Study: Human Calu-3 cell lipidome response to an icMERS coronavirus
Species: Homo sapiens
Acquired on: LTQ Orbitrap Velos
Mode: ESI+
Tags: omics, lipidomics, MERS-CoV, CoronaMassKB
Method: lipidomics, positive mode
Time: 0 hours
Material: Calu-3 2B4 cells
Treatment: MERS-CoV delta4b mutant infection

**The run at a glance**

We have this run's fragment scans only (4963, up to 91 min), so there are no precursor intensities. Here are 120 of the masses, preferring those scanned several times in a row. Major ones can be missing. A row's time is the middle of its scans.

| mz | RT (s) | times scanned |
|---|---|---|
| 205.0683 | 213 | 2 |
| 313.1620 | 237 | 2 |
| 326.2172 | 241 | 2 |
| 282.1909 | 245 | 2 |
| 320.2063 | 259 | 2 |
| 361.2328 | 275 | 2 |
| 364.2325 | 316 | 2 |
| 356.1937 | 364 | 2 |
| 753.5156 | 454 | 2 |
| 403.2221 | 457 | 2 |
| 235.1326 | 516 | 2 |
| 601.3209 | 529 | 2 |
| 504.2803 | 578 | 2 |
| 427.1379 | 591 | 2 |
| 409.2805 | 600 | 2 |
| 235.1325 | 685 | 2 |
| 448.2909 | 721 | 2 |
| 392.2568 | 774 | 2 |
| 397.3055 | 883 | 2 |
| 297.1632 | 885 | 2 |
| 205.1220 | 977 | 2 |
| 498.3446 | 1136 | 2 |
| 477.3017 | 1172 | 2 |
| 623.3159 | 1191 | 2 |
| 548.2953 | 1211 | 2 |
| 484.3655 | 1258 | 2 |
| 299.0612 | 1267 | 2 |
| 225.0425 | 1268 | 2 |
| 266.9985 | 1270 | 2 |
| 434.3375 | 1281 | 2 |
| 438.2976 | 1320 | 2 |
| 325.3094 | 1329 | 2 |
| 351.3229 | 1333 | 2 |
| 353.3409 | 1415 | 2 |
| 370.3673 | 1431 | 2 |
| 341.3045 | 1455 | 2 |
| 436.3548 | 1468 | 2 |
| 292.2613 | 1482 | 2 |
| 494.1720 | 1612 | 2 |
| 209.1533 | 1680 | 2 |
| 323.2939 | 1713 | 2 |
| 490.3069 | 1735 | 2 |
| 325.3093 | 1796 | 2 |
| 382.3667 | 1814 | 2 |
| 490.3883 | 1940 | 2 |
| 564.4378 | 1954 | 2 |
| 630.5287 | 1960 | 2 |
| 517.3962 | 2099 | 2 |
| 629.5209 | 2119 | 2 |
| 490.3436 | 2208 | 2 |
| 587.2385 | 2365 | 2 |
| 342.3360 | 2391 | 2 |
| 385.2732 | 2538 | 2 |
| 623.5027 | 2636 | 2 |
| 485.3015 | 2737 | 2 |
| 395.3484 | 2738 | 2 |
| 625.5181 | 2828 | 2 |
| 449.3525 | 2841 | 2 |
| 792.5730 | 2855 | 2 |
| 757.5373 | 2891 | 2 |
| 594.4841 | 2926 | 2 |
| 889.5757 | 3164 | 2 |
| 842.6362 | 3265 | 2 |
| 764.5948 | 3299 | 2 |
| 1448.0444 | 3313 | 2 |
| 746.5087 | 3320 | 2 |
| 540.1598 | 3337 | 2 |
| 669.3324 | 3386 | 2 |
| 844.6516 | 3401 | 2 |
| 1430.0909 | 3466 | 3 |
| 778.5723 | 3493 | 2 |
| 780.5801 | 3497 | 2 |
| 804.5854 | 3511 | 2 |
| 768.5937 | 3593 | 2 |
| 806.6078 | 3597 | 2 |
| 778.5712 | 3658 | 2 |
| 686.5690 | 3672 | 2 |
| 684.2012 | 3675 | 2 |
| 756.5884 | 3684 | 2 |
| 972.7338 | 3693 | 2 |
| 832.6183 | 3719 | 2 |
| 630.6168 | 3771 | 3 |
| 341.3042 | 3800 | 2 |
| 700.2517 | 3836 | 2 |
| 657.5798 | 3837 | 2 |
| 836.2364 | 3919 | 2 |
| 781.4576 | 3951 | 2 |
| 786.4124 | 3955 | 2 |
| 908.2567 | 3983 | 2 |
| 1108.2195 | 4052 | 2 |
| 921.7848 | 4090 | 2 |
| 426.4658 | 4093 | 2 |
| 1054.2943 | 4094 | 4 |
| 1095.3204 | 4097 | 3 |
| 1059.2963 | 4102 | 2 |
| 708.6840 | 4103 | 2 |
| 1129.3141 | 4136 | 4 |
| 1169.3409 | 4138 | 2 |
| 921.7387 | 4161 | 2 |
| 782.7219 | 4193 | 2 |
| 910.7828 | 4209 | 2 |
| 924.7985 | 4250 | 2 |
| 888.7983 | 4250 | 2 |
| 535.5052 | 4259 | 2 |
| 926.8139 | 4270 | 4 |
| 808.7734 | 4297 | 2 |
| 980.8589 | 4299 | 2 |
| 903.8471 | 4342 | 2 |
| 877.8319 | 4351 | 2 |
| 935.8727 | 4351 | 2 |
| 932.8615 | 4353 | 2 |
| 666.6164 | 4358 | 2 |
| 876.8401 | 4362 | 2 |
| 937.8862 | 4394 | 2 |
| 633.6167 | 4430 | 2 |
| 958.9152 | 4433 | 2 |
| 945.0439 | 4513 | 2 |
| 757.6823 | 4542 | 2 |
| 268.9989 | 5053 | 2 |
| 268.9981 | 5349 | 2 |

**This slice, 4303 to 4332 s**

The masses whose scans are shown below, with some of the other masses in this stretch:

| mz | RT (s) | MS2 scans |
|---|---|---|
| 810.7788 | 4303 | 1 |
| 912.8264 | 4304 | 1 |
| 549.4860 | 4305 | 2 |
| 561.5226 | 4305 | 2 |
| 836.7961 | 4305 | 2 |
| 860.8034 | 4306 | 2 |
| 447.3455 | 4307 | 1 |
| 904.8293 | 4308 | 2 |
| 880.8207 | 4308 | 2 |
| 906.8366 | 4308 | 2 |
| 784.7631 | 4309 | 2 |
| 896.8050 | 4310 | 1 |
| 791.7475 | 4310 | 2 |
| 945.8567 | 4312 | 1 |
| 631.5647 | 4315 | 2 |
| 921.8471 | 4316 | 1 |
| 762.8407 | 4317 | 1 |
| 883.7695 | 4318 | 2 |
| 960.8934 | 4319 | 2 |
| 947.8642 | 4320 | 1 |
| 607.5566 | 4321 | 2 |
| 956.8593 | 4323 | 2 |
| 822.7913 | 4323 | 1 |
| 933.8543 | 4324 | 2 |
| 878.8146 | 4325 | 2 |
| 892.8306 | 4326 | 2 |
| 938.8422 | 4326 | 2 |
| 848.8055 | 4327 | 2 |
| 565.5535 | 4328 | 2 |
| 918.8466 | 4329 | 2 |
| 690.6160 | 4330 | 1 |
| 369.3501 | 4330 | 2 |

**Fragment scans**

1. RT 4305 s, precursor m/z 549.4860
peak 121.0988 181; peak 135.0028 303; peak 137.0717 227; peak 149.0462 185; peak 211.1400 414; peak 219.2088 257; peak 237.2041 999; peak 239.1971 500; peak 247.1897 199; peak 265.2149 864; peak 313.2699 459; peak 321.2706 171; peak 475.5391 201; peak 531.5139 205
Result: Ion formula C35H65O4+; adduct and structure open. This scan alone may not settle the call. Much of the strong signal is not assigned to this ion.

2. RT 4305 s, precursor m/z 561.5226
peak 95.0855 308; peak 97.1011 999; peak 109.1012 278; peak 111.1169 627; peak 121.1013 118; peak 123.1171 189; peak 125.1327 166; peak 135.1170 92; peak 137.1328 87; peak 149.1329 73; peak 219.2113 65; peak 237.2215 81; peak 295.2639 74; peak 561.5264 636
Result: Candidate ion formulas, none certain: C37H69O3+, score 0.89. If C37H69O3+: fragment formulas: 295.2639 C19H35O2+, 237.2215 C16H29O+, 219.2113 C16H27+, 149.1329 C11H17+, 137.1328 C10H17+, 135.1170 C10H15+, 125.1327 C9H17+, 123.1171 C9H15+, 121.1013 C9H13+, 111.1169 C8H15+, 109.1012 C8H13+, 97.1011 C7H13+, 95.0855 C7H11+.

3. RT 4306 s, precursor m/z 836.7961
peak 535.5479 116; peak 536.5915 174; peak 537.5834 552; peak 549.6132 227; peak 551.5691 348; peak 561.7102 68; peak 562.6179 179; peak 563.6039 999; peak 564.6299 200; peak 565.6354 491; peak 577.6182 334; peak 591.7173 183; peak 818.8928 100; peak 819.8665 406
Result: Tentative composition C53H104NO5+. The selected precursor is its M+2 isotope peak.

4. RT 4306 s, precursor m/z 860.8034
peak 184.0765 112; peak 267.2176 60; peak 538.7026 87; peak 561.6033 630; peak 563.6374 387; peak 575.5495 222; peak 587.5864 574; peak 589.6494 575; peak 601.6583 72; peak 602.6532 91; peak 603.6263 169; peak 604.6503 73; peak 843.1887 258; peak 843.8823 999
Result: Tentative composition C55H106NO5+. This scan alone may not settle the call.

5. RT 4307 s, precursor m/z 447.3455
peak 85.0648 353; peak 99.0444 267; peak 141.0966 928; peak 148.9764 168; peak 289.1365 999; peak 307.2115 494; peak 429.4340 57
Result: Fragments with one fitting formula: 99.0444 C5H7O2+, 85.0648 C5H9O+.

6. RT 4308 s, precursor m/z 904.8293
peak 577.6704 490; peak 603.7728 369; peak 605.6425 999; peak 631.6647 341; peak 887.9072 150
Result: Tentative composition C57H110NO6+. This scan alone may not settle the call.

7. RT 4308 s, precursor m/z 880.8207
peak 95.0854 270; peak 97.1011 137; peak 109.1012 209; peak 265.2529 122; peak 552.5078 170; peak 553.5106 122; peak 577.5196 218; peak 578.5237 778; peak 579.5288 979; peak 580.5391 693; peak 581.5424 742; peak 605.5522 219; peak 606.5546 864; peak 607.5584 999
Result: Tentative composition C55H108NO6+. The selected precursor is its M+2 isotope peak.

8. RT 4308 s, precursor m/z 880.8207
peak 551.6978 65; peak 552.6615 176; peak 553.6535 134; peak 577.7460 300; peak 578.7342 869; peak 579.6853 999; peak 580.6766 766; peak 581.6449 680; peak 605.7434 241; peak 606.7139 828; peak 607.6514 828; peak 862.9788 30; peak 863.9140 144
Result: Tentative composition C55H108NO6+. The selected precursor is its M+2 isotope peak.

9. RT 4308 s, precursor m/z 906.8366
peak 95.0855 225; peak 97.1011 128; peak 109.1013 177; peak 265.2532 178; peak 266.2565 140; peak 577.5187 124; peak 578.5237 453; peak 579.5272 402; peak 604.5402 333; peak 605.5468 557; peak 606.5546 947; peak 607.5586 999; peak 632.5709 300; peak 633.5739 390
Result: Tentative composition C57H110NO6+. The selected precursor is its M+2 isotope peak.

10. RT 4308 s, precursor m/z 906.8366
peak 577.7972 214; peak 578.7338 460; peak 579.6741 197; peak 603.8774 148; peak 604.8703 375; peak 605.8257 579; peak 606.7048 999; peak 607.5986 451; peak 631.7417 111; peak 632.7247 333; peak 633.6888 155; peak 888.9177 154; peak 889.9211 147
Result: Ion formula C57H110NO6+; adduct and structure open. The selected precursor is its M+2 isotope peak.

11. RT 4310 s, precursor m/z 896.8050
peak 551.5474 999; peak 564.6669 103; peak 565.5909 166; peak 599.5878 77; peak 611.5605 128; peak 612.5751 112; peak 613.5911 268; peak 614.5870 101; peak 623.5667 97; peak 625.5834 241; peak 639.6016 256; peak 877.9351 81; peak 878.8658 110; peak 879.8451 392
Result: Tentative composition C58H106NO5+. This scan alone may not settle the call.

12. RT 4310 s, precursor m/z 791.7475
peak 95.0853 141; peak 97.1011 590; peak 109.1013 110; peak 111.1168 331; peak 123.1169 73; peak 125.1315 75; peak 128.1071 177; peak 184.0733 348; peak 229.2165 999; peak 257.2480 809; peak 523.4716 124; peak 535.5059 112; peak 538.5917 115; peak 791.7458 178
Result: Fragments with one fitting formula: 128.1071 C7H14NO+, 123.1169 C9H15+, 111.1168 C8H15+, 109.1013 C8H13+, 97.1011 C7H13+, 95.0853 C7H11+.

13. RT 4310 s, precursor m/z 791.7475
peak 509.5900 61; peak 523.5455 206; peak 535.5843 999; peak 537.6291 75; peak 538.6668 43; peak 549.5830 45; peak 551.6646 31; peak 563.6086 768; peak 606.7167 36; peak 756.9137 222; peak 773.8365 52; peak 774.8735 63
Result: Tentative composition C51H99O5+. Estimated probability 0.55.
Peak assignments: m/z 523.5455 C35H71O2+; m/z 535.5843 C37H75O+

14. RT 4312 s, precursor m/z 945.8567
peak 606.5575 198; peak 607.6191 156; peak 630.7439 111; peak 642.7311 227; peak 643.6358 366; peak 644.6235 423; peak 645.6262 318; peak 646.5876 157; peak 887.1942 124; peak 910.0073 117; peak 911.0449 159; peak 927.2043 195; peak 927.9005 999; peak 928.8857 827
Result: Tentative composition C59H113N2O6+. Another ion of the same compound would help confirm this.

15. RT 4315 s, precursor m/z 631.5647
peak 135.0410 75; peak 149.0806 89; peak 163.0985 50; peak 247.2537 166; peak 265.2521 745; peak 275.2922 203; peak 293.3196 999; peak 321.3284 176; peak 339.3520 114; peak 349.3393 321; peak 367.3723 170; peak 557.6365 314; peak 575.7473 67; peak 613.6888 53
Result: Tentative composition C41H75O4+. Estimated probability 0.80.
Peak assignments: m/z 149.0806 C6H13O4+; m/z 265.2521 C18H33O+; m/z 293.3196 C21H41+

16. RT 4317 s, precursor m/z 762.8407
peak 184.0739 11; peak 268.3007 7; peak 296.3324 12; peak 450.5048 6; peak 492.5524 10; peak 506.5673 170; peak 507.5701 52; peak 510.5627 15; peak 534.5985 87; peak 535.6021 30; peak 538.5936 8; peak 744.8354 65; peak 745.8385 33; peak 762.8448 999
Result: [M]+ of C52H108NO; a weak lead is hexadecyl-hydroxy-dioctadecylazanium, CCCCCCCCCCCCCCCCCC[N+](O)(CCCCCCCCCCCCCCCC)CCCCCCCCCCCCCCCCCC or something close to it. Estimated probability 0.69.
Peak assignments: m/z 296.3324 C20H42N+; m/z 492.5524 C34H70N+; m/z 506.5673 C35H72N+; m/z 510.5627 C34H72NO+; m/z 534.5985 C37H76N+; m/z 538.5936 C36H76NO+; m/z 744.8354 C52H106N+ (H2O lost); m/z 762.8448 precursor

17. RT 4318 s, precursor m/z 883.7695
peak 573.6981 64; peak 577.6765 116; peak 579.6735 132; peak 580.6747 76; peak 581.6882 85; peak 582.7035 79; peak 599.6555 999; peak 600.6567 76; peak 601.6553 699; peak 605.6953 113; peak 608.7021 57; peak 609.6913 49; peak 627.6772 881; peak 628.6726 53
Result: Ion formula C55H104NaO6+; adduct and structure open. This scan alone may not settle the call.

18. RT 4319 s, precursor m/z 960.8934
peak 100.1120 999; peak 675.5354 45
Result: Tentative composition C61H118NO6+. Estimated probability 0.77.

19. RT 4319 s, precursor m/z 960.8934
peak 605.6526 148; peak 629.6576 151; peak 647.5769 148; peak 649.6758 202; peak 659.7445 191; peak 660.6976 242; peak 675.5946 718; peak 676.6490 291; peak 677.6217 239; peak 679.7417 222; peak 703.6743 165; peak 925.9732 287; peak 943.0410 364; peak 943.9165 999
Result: Tentative composition C61H118NO6+.

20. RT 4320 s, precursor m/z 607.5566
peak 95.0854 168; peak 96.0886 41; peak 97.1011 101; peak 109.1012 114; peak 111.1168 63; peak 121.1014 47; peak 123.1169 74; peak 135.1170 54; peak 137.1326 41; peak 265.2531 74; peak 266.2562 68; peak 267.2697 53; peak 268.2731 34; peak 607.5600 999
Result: Fragments with one fitting formula: 137.1326 C10H17+, 135.1170 C10H15+, 123.1169 C9H15+, 121.1014 C9H13+, 111.1168 C8H15+, 109.1012 C8H13+, 97.1011 C7H13+, 95.0854 C7H11+.

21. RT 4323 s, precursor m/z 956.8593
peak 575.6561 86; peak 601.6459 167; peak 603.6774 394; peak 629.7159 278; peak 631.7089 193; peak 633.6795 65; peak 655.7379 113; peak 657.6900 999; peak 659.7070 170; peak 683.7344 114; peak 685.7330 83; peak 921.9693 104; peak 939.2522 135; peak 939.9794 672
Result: Tentative composition C61H114NO6+.

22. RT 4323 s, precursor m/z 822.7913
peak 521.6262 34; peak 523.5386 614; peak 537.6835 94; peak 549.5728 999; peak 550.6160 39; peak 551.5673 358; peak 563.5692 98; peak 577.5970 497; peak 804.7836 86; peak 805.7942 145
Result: Ion formula C52H104NO5+; adduct and structure open. This scan alone may not settle the call.

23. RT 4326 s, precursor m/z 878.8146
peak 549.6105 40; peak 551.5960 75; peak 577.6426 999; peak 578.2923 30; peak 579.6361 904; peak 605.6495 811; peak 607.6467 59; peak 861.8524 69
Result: Tentative composition C55H108NO6+. This scan alone may not settle the call.

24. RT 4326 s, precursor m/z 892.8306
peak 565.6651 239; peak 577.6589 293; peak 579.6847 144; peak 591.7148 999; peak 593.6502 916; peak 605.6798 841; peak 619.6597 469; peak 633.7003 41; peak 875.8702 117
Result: Tentative composition C56H110NO6+. This scan alone may not settle the call.

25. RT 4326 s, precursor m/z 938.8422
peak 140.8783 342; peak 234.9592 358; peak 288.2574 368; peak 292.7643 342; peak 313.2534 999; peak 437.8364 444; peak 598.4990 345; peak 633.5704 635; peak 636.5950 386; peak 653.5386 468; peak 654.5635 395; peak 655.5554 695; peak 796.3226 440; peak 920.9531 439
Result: Tentative composition C61H110NO5+. The selected precursor is its M+2 isotope peak.

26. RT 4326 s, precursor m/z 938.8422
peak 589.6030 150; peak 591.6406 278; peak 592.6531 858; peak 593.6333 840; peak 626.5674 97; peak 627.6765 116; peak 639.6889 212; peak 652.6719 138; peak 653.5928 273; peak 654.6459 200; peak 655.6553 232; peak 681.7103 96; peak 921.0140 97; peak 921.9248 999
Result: Tentative composition C61H110NO5+. The selected precursor is its M+2 isotope peak.

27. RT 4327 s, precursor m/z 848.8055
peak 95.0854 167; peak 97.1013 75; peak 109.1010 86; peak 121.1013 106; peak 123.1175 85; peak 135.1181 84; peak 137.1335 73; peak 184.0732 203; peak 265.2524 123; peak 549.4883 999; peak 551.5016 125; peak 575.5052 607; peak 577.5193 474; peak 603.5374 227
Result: Tentative composition C54H106NO5+.
Peak assignments: m/z 95.0854 C7H11+; m/z 97.1013 C7H13+; m/z 109.1010 C8H13+; m/z 121.1013 C9H13+; m/z 123.1175 C9H15+; m/z 137.1335 C10H17+; m/z 265.2524 C18H33O+; m/z 549.4883 C35H65O4+; m/z 551.5016 C35H67O4+; m/z 577.5193 C37H69O4+

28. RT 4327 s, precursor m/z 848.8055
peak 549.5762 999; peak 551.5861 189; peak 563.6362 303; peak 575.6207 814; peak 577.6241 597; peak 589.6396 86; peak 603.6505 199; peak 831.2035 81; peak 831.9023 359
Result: Tentative composition C54H106NO5+. This scan alone may not settle the call.

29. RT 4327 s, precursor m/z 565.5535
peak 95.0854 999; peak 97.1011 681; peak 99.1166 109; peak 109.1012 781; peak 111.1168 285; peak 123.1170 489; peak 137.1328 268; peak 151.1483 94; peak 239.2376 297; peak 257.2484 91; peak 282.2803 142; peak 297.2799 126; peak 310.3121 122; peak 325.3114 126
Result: Candidate ion formulas, none certain: C37H73O3+, score 0.83. The first would be C37H72O3 as [M+H]+. If C37H73O3+: peaks explained: 325.3114 C21H41O2+, 297.2799 C19H37O2+, 257.2484 C16H33O2+, 239.2376 C16H31O+, 151.1483 C11H19+, 137.1328 C10H17+, 123.1170 C9H15+, 111.1168 C8H15+, 109.1012 C8H13+, 99.1166 C7H15+, 97.1011 C7H13+, 95.0854 C7H11+.

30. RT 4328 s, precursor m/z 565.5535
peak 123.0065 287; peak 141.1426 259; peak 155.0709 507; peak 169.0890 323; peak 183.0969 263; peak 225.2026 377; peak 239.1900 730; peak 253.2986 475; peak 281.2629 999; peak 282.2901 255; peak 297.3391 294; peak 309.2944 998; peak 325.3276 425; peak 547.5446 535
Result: Neutral losses: H2O to 547.5446. Fragments with one fitting formula: 155.0709 C8H11O3+.

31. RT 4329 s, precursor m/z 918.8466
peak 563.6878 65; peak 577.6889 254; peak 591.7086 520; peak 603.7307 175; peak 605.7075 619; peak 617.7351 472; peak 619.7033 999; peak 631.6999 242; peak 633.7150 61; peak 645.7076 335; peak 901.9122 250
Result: Tentative composition C58H112NO6+.

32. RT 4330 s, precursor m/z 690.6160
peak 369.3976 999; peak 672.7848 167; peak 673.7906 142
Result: Tentative composition C47H80NO2+. This scan alone may not settle the call. Estimated probability 0.71.

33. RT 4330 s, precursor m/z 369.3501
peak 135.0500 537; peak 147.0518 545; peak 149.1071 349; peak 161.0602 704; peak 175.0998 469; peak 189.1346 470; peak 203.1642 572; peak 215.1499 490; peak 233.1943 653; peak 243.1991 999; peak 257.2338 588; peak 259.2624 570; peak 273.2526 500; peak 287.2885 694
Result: Tentative composition C27H45+. This scan alone may not settle the call. Much of the strong signal is not assigned to this ion.

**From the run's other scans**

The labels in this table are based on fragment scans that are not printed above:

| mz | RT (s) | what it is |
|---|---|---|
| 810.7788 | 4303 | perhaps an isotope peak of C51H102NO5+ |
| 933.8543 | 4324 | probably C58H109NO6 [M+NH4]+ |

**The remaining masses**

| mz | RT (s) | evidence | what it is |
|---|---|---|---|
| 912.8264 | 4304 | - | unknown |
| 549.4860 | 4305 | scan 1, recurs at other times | probably C35H65O4+ (the spectrum may be mixed) (perhaps background, or a peak's tail) |
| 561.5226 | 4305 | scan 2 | unknown |
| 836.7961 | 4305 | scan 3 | perhaps an isotope peak of C53H104NO5+ |
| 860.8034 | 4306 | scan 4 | tentatively C55H106NO5+ |
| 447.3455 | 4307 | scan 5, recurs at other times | unknown (perhaps background, or a peak's tail) |
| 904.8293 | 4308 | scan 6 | tentatively C57H110NO6+ |
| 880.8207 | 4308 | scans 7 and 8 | perhaps an isotope peak of C55H108NO6+ |
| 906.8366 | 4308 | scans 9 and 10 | perhaps an isotope peak of C57H110NO6+ |
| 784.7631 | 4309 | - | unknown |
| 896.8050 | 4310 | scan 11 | tentatively C58H106NO5+ |
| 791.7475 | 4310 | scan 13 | tentatively C51H99O5+ |
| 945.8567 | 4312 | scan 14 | tentatively C59H113N2O6+ |
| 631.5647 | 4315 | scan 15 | tentatively C41H75O4+ |
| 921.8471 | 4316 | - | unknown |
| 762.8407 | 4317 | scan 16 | tentatively hexadecyl-hydroxy-dioctadecylazanium or an isomer, C52H108NO [M]+, usually a lab contaminant |
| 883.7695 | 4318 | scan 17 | probably C55H104NaO6+ |
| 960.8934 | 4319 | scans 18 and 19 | tentatively C61H118NO6+ |
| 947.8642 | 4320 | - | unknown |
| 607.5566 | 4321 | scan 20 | unknown |
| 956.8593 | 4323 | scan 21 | tentatively C61H114NO6+ |
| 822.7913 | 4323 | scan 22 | probably C52H104NO5+ |
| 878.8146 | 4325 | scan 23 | tentatively C55H108NO6+ |
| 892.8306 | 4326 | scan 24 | tentatively C56H110NO6+ |
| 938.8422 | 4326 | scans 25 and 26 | perhaps an isotope peak of C61H110NO5+ |
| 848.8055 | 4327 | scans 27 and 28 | tentatively C54H106NO5+ |
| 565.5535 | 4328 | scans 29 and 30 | unknown |
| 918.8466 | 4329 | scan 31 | tentatively C58H112NO6+ |
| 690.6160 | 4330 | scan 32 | tentatively C47H80NO2+ |
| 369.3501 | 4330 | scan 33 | tentatively C27H45+ (the spectrum may be mixed) |